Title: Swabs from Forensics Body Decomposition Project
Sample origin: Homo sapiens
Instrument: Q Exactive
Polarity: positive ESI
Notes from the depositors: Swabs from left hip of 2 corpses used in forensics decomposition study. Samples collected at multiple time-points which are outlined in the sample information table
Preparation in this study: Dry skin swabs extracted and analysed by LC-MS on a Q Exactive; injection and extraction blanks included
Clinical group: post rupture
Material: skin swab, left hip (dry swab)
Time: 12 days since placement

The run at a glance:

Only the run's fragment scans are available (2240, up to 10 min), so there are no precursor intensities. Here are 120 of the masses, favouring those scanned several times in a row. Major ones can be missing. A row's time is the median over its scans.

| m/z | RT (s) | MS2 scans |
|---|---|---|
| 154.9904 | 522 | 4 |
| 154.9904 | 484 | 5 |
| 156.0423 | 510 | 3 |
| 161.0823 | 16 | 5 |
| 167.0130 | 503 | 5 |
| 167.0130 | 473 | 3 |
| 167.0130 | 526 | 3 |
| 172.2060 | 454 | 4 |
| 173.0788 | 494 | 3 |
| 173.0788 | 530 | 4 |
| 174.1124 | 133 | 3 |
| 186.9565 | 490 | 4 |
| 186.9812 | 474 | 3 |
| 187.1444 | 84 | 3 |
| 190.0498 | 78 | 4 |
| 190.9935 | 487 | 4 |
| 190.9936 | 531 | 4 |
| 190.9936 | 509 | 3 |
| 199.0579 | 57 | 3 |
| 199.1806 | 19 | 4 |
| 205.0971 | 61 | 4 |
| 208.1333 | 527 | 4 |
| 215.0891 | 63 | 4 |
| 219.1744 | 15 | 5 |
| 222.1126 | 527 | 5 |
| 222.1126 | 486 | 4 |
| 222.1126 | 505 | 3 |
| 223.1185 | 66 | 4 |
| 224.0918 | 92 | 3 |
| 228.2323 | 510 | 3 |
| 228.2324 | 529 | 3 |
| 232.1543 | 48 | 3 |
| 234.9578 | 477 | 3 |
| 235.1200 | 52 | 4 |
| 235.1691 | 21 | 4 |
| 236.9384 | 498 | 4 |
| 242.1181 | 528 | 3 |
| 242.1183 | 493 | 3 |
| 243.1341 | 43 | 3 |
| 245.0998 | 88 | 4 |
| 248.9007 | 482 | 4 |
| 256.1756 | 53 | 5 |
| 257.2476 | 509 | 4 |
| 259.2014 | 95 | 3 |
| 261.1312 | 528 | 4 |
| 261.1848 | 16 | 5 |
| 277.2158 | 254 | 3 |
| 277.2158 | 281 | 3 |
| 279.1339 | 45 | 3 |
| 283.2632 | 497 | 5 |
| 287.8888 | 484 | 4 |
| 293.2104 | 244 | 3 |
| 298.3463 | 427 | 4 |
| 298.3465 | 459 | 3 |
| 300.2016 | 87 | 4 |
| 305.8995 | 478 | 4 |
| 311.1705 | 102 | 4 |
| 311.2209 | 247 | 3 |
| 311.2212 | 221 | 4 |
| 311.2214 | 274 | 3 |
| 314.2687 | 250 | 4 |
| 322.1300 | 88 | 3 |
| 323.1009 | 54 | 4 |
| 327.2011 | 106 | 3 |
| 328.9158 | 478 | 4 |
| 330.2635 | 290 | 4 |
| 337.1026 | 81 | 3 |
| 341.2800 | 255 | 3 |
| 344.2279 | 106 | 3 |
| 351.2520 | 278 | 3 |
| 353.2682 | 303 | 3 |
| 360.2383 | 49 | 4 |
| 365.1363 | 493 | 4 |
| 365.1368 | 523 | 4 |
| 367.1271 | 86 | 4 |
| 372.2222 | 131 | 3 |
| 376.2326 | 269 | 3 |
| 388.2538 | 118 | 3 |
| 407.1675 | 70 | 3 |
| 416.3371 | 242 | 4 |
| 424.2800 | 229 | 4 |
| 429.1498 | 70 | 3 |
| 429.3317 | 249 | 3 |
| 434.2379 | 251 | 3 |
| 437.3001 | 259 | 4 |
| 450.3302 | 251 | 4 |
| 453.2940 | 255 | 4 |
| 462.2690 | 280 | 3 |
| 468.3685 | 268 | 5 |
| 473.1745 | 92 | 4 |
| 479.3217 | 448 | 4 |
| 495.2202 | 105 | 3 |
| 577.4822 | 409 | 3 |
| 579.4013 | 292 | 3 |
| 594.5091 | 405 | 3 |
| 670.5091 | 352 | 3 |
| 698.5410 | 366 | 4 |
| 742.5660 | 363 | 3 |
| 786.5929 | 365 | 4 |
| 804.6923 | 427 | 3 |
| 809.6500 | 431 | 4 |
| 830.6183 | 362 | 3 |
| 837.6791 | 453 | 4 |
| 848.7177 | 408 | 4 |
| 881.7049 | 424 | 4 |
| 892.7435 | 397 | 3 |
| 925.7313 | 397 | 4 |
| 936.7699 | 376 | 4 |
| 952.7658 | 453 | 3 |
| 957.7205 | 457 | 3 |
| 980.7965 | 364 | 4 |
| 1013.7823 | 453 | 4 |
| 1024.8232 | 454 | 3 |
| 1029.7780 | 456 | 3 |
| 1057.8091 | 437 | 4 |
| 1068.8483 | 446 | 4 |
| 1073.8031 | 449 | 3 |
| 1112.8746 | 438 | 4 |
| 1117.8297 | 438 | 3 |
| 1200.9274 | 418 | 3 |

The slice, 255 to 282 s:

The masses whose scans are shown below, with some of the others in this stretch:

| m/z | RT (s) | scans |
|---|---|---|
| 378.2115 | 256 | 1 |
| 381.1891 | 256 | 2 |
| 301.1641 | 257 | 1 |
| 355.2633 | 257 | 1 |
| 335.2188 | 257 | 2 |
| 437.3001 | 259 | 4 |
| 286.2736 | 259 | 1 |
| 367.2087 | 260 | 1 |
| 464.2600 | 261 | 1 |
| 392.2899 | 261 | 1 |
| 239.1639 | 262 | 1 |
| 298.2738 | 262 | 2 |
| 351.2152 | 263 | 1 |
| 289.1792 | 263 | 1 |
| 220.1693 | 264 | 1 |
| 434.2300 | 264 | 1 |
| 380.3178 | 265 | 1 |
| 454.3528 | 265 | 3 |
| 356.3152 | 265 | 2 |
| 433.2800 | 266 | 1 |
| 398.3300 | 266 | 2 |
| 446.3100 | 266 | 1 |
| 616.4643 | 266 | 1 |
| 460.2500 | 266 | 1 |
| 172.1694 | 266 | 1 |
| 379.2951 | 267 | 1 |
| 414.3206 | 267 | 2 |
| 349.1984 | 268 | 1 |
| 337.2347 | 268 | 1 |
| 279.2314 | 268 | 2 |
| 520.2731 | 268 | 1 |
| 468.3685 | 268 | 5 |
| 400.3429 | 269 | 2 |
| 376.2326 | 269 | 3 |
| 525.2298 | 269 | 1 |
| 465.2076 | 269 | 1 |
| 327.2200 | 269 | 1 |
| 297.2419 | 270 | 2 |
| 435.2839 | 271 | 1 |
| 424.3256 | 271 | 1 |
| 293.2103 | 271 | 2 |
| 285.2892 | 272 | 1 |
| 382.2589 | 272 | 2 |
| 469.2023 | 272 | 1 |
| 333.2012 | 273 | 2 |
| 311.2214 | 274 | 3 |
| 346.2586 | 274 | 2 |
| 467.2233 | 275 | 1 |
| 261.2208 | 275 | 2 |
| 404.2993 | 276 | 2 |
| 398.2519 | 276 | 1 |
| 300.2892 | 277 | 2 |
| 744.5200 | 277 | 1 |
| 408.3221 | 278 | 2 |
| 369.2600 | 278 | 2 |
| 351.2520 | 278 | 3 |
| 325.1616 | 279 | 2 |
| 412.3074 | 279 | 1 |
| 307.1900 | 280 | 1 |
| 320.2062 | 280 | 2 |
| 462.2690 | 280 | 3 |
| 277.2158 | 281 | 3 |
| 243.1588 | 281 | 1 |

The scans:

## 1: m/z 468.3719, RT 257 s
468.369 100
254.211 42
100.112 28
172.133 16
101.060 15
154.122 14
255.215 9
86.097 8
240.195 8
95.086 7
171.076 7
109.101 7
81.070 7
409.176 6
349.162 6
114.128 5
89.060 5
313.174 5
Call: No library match. No confident formula. Low-mass fragments fit 171.076 C7H11N2O3+, 114.128 C7H16N+, 109.101 C8H13+, 100.112 C6H14N+, 95.086 C7H11+, 89.060 C4H9O2+, 86.097 C5H12N+, 81.070 C6H9+.

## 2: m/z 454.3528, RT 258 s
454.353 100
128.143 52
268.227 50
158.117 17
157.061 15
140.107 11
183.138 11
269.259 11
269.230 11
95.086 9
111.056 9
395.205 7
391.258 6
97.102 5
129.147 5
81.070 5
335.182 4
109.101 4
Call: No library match. No confident formula. Low-mass fragments fit 157.061 C6H9N2O3+, 128.143 C8H18N+, 111.056 C5H7N2O+, 109.101 C8H13+, 97.102 C7H13+, 95.086 C7H11+, 81.070 C6H9+.

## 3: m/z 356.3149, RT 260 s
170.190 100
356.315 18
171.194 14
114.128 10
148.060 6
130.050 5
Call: Best ion formula, uncertain: C21H42NO3+.
Peaks:
- 114.128 C7H16N+
- 130.050 C5H8NO3+
- 170.190 C11H24N+
- 356.315 C21H42NO3+ precursor

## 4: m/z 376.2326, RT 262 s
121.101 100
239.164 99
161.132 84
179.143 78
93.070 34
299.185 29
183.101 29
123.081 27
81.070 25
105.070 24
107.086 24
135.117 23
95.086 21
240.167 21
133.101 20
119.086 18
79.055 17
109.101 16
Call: C18H34NO7+; most likely C18H30O7 as [M+NH4]+. No structure assigned.
Peaks:
- 79.055 C6H7+
- 81.070 C6H9+
- 93.070 C7H9+
- 95.086 C7H11+
- 105.070 C8H9+
- 107.086 C8H11+
- 109.101 C8H13+
- 119.086 C9H11+
- 121.101 C9H13+
- 123.081 C8H11O+
- 135.117 C10H15+
- 161.132 C12H17+
- 179.143 C12H19O+
- 183.101 C10H15O3+
- 239.164 C14H23O3+
- 299.185 C16H27O5+ loss of C2H7NO2

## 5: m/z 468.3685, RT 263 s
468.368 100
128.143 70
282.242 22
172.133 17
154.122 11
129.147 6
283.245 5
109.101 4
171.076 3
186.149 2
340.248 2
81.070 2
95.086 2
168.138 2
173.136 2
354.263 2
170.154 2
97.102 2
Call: Best ion formula, uncertain: C27H50NO5+.
Peaks:
- 109.101 C8H13+
- 128.143 C8H18N+
- 154.122 C9H16NO+
- 172.133 C9H18NO2+
- 282.242 C17H32NO2+
- 468.368 C27H50NO5+ precursor

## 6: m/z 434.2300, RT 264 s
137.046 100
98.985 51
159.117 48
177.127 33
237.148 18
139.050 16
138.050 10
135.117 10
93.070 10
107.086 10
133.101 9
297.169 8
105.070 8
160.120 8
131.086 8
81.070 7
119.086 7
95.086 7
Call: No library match. No confident formula. Low-mass fragments fit 159.117 C12H15+, 139.050 C6H7N2O2+, 135.117 C10H15+, 131.086 C10H11+, 119.086 C9H11+, 107.086 C8H11+, 105.070 C8H9+, 95.086 C7H11+, 93.070 C7H9+, 81.070 C6H9+.

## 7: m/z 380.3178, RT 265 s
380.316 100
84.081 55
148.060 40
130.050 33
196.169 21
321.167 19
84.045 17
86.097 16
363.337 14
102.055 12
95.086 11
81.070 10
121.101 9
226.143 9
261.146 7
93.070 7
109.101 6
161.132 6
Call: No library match. No confident formula. Low-mass fragments fit 161.132 C12H17+, 130.050 C5H8NO3+, 121.101 C9H13+, 109.101 C8H13+, 102.055 C4H8NO2+, 95.086 C7H11+, 93.070 C7H9+, 86.097 C5H12N+, 84.081 C5H10N+, 84.045 C4H6NO+, 81.070 C6H9+.

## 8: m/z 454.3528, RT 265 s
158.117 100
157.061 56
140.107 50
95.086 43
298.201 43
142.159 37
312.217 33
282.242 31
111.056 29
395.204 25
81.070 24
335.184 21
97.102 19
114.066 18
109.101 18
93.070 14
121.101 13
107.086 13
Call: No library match. No confident formula. Low-mass fragments fit 157.061 C6H9N2O3+, 142.159 C9H20N+, 121.101 C9H13+, 111.056 C5H7N2O+, 109.101 C8H13+, 107.086 C8H11+, 97.102 C7H13+, 95.086 C7H11+, 93.070 C7H9+, 81.070 C6H9+.

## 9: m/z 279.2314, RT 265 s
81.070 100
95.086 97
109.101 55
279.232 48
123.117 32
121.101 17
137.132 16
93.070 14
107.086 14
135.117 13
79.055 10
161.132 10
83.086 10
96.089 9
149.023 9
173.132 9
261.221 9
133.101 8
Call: Ion formula C18H31O2+; adduct and structure open. Likely class: Fatty Acyls.
Peaks:
- 79.055 C6H7+
- 81.070 C6H9+
- 83.086 C6H11+
- 93.070 C7H9+
- 95.086 C7H11+
- 107.086 C8H11+
- 109.101 C8H13+
- 121.101 C9H13+
- 123.117 C9H15+
- 135.117 C10H15+
- 137.132 C10H17+
- 161.132 C12H17+
- 261.221 C18H29O+ loss of H2O
- 279.232 C18H31O2+ precursor

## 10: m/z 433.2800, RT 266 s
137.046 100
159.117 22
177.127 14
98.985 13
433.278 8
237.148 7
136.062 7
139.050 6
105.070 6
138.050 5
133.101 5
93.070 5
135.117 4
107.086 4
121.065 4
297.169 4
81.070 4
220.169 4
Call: C23H37N4O4+; most likely C23H36N4O4 as [M+H]+. No structure assigned.
Peaks:
- 81.070 C6H9+
- 93.070 C7H9+
- 105.070 C8H9+
- 107.086 C8H11+
- 121.065 C8H9O+
- 135.117 C10H15+
- 136.062 C4H10NO4+
- 137.046 C5H5N4O+
- 159.117 C12H15+
- 177.127 C12H17O+
- 237.148 C14H21O3+
- 433.278 C23H37N4O4+ precursor

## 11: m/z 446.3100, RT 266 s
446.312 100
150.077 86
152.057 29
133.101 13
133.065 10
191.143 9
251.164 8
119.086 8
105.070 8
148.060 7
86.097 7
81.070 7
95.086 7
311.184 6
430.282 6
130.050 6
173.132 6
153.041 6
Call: Best ion formula, uncertain: C23H44NO7+. A better scan would help confirm this.
Peaks:
- 81.070 C6H9+
- 86.097 C5H12N+
- 95.086 C7H11+
- 105.070 C8H9+
- 119.086 C9H11+
- 130.050 C5H8NO3+
- 133.065 C9H9O+
- 148.060 C5H10NO4+
- 150.077 C5H12NO4+
- 152.057 C4H10NO5+
- 173.132 C13H17+
- 191.143 C13H19O+
- 430.282 C22H40NO7+ loss of CH4
- 446.312 C23H44NO7+ precursor
Chance of each structure for C23H43NO7 [M+H]+:
- CCCCCCCCC(O)C(O)CCCCCCCC(=O)NC(CCC(=O)O)C(=O)O (in silico) 4%
- O=C(O)CCC(NC(=O)CC(O)CCCCCCCCCCCCCCCO)C(=O)O (in silico) 3%
- CCCCCC(OC(=O)CCC(N)C(=O)O)C(O)CCCCCCCCCCC(=O)O 3%
- something else 90%

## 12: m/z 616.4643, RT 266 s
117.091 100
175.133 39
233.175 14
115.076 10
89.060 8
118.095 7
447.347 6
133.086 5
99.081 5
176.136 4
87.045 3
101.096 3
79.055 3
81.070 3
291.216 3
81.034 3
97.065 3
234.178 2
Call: PPG (10), CC(O)COC(C)COC(C)COC(C)COC(C)COC(C)COC(C)COC(C)COC(C)COC(C)CO or a close isomer (C30H62O11, [M+NH4]+). Likely class: Organooxygen compounds.
Peaks:
- 89.060 C4H9O2+
- 99.081 C6H11O+
- 115.076 C6H11O2+
- 117.091 C6H13O2+
- 175.133 C9H19O3+
- 233.175 C12H25O4+
Chance of each structure for C30H62O11 [M+NH4]+:
- PPG (10), CC(O)COC(C)COC(C)COC(C)COC(C)COC(C)COC(C)COC(C)COC(C)COC(C)CO 47%
- CC(O)COC(C)COC(C)COC(C)COC(C)COCC(C)OCC(C)OCC(C)OCC(C)OCC(C)O 10%
- something else 43%

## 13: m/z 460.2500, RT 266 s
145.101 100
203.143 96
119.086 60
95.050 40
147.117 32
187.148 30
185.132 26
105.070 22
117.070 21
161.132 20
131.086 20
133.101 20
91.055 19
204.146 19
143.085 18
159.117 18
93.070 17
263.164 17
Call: C22H38NO9+; most likely C22H34O9 as [M+NH4]+. No structure assigned.
Peaks:
- 91.055 C7H7+
- 93.070 C7H9+
- 95.050 C6H7O+
- 105.070 C8H9+
- 117.070 C9H9+
- 119.086 C9H11+
- 131.086 C10H11+
- 143.085 C11H11+
- 145.101 C11H13+
- 147.117 C11H15+
- 159.117 C12H15+
- 161.132 C12H17+
- 185.132 C14H17+
- 187.148 C14H19+
- 203.143 C14H19O+
- 263.164 C16H23O3+

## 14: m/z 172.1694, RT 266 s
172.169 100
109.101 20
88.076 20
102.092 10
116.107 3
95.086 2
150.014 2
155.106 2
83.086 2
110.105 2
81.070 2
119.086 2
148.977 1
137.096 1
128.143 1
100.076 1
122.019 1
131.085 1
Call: C10H22NO+; most likely C10H21NO as [M+H]+. No structure assigned.
Peaks:
- 81.070 C6H9+
- 83.086 C6H11+ loss of C4H11NO
- 88.076 C4H10NO+ loss of C6H12
- 95.086 C7H11+
- 100.076 C5H10NO+ loss of C5H12
- 102.092 C5H12NO+ loss of C5H10
- 109.101 C8H13+
- 116.107 C6H14NO+ loss of C4H8
- 128.143 C8H18N+ loss of C2H4O
- 172.169 C10H22NO+ precursor
Chance of each structure for C10H21NO [M+H]+:
- Decanamide, CCCCCCCCCC(N)=O 19%
- something else 81%

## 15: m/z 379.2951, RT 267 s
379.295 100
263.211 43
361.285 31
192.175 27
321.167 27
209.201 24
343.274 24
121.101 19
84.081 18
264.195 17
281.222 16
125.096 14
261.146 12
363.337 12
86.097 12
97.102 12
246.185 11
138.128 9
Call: Ion formula C22H39N2O3+; adduct and structure open.
Peaks:
- 84.081 C5H10N+
- 86.097 C5H12N+
- 97.102 C7H13+
- 121.101 C9H13+
- 125.096 C8H13O+
- 138.128 C9H16N+
- 192.175 C13H22N+
- 209.201 C13H25N2+
- 246.185 C16H24NO+
- 263.211 C16H27N2O+
- 264.195 C16H26NO2+
- 281.222 C16H29N2O2+ loss of C6H10O
- 343.274 C22H35N2O+ loss of 2 H2O
- 361.285 C22H37N2O2+ loss of H2O
- 379.295 C22H39N2O3+ precursor

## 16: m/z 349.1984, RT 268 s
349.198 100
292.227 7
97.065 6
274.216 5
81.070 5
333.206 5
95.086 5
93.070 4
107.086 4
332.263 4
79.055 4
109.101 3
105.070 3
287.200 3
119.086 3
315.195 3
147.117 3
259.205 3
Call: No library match. No confident formula. Low-mass fragments fit 147.117 C11H15+, 119.086 C9H11+, 109.101 C8H13+, 107.086 C8H11+, 105.070 C8H9+, 97.065 C6H9O+, 95.086 C7H11+, 93.070 C7H9+, 81.070 C6H9+, 79.055 C6H7+.

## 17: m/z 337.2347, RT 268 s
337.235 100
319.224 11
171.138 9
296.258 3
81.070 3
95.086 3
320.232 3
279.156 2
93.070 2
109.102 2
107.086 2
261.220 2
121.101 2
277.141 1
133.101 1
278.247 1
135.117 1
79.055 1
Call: Tentatively the lipid FA 18:1;O2 (C18H34O4, [M+Na]+).
Peaks:
- 79.055 C6H7+
- 81.070 C6H9+
- 93.070 C7H9+
- 95.086 C7H11+
- 107.086 C8H11+
- 109.102 C8H13+
- 121.101 C9H13+
- 135.117 C10H15+
- 171.138 C10H19O2+
- 279.156 C14H24NaO4+ loss of C4H10
- 319.224 C18H32NaO3+ loss of H2O
- 337.235 C18H34NaO4+ precursor

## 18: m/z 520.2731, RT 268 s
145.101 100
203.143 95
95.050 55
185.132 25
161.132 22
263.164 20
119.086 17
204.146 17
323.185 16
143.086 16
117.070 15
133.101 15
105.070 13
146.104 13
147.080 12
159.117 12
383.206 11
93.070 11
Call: C24H42NO11+; most likely C24H38O11 as [M+NH4]+. No structure assigned. A better scan would help confirm this.
Peaks:
- 93.070 C7H9+
- 95.050 C6H7O+
- 105.070 C8H9+
- 117.070 C9H9+
- 119.086 C9H11+
- 143.086 C11H11+
- 145.101 C11H13+
- 147.080 C10H11O+
- 159.117 C12H15+
- 161.132 C12H17+
- 185.132 C14H17+
- 203.143 C14H19O+
- 263.164 C16H23O3+
- 323.185 C18H27O5+
- 383.206 C20H31O7+

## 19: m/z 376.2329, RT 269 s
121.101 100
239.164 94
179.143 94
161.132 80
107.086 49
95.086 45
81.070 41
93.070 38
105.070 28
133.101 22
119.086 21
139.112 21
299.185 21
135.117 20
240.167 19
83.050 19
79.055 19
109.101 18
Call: C18H34NO7+; most likely C18H30O7 as [M+NH4]+. No structure assigned.
Peaks:
- 79.055 C6H7+
- 81.070 C6H9+
- 83.050 C5H7O+
- 93.070 C7H9+
- 95.086 C7H11+
- 105.070 C8H9+
- 107.086 C8H11+
- 109.101 C8H13+
- 119.086 C9H11+
- 121.101 C9H13+
- 135.117 C10H15+
- 139.112 C9H15O+
- 161.132 C12H17+
- 179.143 C12H19O+
- 239.164 C14H23O3+
- 299.185 C16H27O5+ loss of C2H7NO2

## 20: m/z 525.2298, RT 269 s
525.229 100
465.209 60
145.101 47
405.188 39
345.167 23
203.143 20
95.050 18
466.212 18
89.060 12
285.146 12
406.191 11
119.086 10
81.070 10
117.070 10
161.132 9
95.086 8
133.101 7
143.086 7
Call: Appears at about the same time as scan 18, and the two masses fit one molecule, C24H38O11, as [M+NH4]+ there and [M+Na]+ here. The ion is then C24H38NaO11+.
Peaks:
- 81.070 C6H9+
- 89.060 C4H9O2+
- 95.050 C6H7O+
- 95.086 C7H11+
- 117.070 C9H9+
- 119.086 C9H11+
- 143.086 C11H11+
- 145.101 C11H13+
- 161.132 C12H17+
- 203.143 C14H19O+
- 285.146 C16H22NaO3+
- 345.167 C18H26NaO5+
- 405.188 C20H30NaO7+
- 465.209 C22H34NaO9+ loss of C2H4O2
- 525.229 C24H38NaO11+ precursor

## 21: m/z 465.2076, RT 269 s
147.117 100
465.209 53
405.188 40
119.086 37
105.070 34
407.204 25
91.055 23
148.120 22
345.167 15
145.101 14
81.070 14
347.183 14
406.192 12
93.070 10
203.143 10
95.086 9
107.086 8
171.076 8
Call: Elutes with scan 13, and together they fit one molecule, C22H34O9, as [M+NH4]+ there and [M+Na]+ here. The ion is then C22H34NaO9+.
Peaks:
- 81.070 C6H9+
- 91.055 C7H7+
- 93.070 C7H9+
- 95.086 C7H11+
- 105.070 C8H9+
- 107.086 C8H11+
- 119.086 C9H11+
- 145.101 C11H13+
- 147.117 C11H15+
- 203.143 C14H19O+
- 345.167 C18H26NaO5+
- 347.183 C18H28NaO5+
- 405.188 C20H30NaO7+ loss of C2H4O2
- 407.204 C20H32NaO7+ loss of C2H2O2
- 465.209 C22H34NaO9+ precursor

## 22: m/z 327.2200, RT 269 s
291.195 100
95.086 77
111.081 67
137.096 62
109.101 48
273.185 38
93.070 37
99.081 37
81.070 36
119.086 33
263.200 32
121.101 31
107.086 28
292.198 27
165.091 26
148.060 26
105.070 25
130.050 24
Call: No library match. No confident formula. Low-mass fragments fit 121.101 C9H13+, 119.086 C9H11+, 109.101 C8H13+, 107.086 C8H11+, 105.070 C8H9+, 95.086 C7H11+, 93.070 C7H9+, 81.070 C6H9+.

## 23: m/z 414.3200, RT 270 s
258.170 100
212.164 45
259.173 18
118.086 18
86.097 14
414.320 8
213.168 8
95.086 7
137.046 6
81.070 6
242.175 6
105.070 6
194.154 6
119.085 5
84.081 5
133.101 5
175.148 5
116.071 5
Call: Best ion formula, uncertain: C23H44NO5+. This spectrum alone may not be enough to confirm it.
Peaks:
- 81.070 C6H9+
- 84.081 C5H10N+
- 86.097 C5H12N+
- 95.086 C7H11+
- 105.070 C8H9+
- 116.071 C5H10NO2+
- 118.086 C5H12NO2+
- 119.085 C9H11+
- 175.148 C13H19+
- 194.154 C12H20NO+
- 212.164 C12H22NO2+
- 242.175 C13H24NO3+
- 258.170 C13H24NO4+
- 414.320 C23H44NO5+ precursor

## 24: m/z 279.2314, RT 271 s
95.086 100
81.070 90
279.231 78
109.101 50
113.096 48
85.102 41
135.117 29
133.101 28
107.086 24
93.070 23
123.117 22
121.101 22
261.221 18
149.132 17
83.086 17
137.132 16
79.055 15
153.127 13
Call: Ion formula C18H31O2+; adduct and structure open.
Peaks:
- 79.055 C6H7+
- 81.070 C6H9+
- 83.086 C6H11+
- 85.102 C6H13+
- 93.070 C7H9+
- 95.086 C7H11+
- 107.086 C8H11+
- 109.101 C8H13+
- 113.096 C7H13O+
- 121.101 C9H13+
- 123.117 C9H15+
- 135.117 C10H15+
- 137.132 C10H17+
- 149.132 C11H17+
- 153.127 C10H17O+
- 261.221 C18H29O+ loss of H2O
- 279.231 C18H31O2+ precursor

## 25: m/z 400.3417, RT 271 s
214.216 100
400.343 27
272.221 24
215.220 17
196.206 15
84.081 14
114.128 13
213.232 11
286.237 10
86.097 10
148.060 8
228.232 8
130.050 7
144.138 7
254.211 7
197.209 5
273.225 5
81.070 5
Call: Ion formula C23H46NO4+; adduct and structure open.
Peaks:
- 81.070 C6H9+
- 84.081 C5H10N+
- 86.097 C5H12N+
- 114.128 C7H16N+
- 130.050 C5H8NO3+
- 144.138 C8H18NO+
- 148.060 C5H10NO4+
- 196.206 C13H26N+
- 214.216 C13H28NO+
- 228.232 C14H30NO+
- 254.211 C15H28NO2+
- 272.221 C15H30NO3+
- 286.237 C16H32NO3+
- 400.343 C23H46NO4+ precursor

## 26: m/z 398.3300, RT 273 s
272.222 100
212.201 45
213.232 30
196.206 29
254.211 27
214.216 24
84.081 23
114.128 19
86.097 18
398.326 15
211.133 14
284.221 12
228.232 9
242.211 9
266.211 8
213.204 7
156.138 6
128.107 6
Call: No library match. No confident formula. Low-mass fragments fit 114.128 C7H16N+, 86.097 C5H12N+, 84.081 C5H10N+.

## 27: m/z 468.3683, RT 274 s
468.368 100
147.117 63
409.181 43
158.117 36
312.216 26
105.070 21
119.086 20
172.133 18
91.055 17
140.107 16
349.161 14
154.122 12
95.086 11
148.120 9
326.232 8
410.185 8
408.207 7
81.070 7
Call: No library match. No confident formula. Low-mass fragments fit 147.117 C11H15+, 119.086 C9H11+, 105.070 C8H9+, 95.086 C7H11+, 91.055 C7H7+, 81.070 C6H9+.

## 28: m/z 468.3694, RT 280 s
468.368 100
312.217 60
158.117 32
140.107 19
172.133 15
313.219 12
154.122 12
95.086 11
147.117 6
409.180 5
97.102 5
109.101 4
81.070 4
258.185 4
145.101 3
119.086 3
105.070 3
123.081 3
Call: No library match. Candidate ion formulas, none certain: C27H50NO5+ 0.58. Assuming C27H50NO5+: assigned product ions: 312.217 C17H30NO4+, 172.133 C9H18NO2+, 158.117 C8H16NO2+, 154.122 C9H16NO+, 147.117 C11H15+, 145.101 C11H13+, 123.081 C8H11O+, 119.086 C9H11+, 109.101 C8H13+, 105.070 C8H9+, 97.102 C7H13+, 95.086 C7H11+, 81.070 C6H9+.

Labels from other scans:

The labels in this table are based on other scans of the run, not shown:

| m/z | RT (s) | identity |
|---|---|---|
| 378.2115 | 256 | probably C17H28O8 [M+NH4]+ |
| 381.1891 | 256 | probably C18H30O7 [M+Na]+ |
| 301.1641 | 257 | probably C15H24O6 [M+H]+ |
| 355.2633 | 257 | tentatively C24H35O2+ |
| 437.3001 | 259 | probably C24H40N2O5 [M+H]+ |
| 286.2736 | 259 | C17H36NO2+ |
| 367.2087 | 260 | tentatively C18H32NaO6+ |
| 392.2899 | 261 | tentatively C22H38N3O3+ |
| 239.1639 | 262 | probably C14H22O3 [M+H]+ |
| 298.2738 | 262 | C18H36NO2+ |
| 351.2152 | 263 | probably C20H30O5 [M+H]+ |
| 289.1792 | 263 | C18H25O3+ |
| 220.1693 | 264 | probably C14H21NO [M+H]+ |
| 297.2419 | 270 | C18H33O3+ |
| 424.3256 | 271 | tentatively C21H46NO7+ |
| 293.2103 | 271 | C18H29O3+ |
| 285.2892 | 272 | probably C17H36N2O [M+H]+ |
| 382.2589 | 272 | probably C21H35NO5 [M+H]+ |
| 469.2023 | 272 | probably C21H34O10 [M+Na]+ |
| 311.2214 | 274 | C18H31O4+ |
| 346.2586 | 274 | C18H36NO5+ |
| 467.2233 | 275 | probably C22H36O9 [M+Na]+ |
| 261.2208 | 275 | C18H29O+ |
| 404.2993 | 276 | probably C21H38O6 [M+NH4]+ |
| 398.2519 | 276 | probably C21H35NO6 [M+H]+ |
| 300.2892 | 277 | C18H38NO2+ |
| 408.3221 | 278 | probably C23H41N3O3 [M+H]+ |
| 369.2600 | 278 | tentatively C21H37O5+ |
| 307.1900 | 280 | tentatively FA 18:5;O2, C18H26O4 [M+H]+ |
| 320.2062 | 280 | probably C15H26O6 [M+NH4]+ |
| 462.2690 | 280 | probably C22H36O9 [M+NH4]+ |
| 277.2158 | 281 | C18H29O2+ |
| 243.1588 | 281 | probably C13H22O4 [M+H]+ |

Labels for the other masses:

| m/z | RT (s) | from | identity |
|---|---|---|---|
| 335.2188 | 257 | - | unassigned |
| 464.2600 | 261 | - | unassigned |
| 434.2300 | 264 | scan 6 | unassigned |
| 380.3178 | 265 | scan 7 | unassigned |
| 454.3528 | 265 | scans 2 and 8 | unassigned |
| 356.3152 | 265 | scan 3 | tentatively C21H42NO3+ |
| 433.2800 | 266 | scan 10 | probably C23H36N4O4 [M+H]+ |
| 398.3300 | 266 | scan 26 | unassigned |
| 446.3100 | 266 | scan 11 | tentatively C23H44NO7+ |
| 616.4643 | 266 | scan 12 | PPG (10) or an isomer, C30H62O11 [M+NH4]+, usually a lab contaminant |
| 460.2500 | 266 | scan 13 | probably C22H34O9 [M+NH4]+ |
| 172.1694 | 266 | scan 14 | probably C10H21NO [M+H]+ |
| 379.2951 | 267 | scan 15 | C22H39N2O3+ |
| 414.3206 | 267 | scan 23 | tentatively C23H44NO5+ |
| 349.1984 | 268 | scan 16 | unassigned |
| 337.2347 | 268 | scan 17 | tentatively FA 18:1;O2, C18H34O4 [M+Na]+ |
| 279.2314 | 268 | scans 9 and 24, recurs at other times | C18H31O2+ (perhaps background, or a peak's tail) |
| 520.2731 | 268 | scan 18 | probably C24H38O11 [M+NH4]+ |
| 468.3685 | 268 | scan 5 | tentatively C27H50NO5+ |
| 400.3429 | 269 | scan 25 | C23H46NO4+ |
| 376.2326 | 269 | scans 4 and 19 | probably C18H30O7 [M+NH4]+ |
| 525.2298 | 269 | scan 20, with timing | probably [M+Na]+ of the molecule that gives 520.2731 (C24H38O11) |
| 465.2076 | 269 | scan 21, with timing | probably [M+Na]+ of the molecule that gives 460.2500 (C22H34O9) |
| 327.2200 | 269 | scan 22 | unassigned |
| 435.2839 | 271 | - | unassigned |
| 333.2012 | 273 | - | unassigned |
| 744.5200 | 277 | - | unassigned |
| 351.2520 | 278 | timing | probably [M+H-2H2O]+ of the molecule that gives 404.2993 (C21H38O6) |
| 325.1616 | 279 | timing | probably [M+Na]+ of the molecule that gives 320.2062 (C15H26O6) |
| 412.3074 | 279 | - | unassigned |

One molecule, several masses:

- At 266 s, 2 masses probably come from one molecule, C22H34O9: 460.2500 [M+NH4]+ and 465.2076 [M+Na]+.
- At 268 s, 2 masses probably come from one molecule, C24H38O11: 520.2731 [M+NH4]+ and 525.2298 [M+Na]+.
- At 276 s, 2 masses probably come from one molecule, C21H38O6: 404.2993 [M+NH4]+ and 351.2520 [M+H-2H2O]+.
- At 280 s, 2 masses probably come from one molecule, C15H26O6: 320.2062 [M+NH4]+ and 325.1616 [M+Na]+.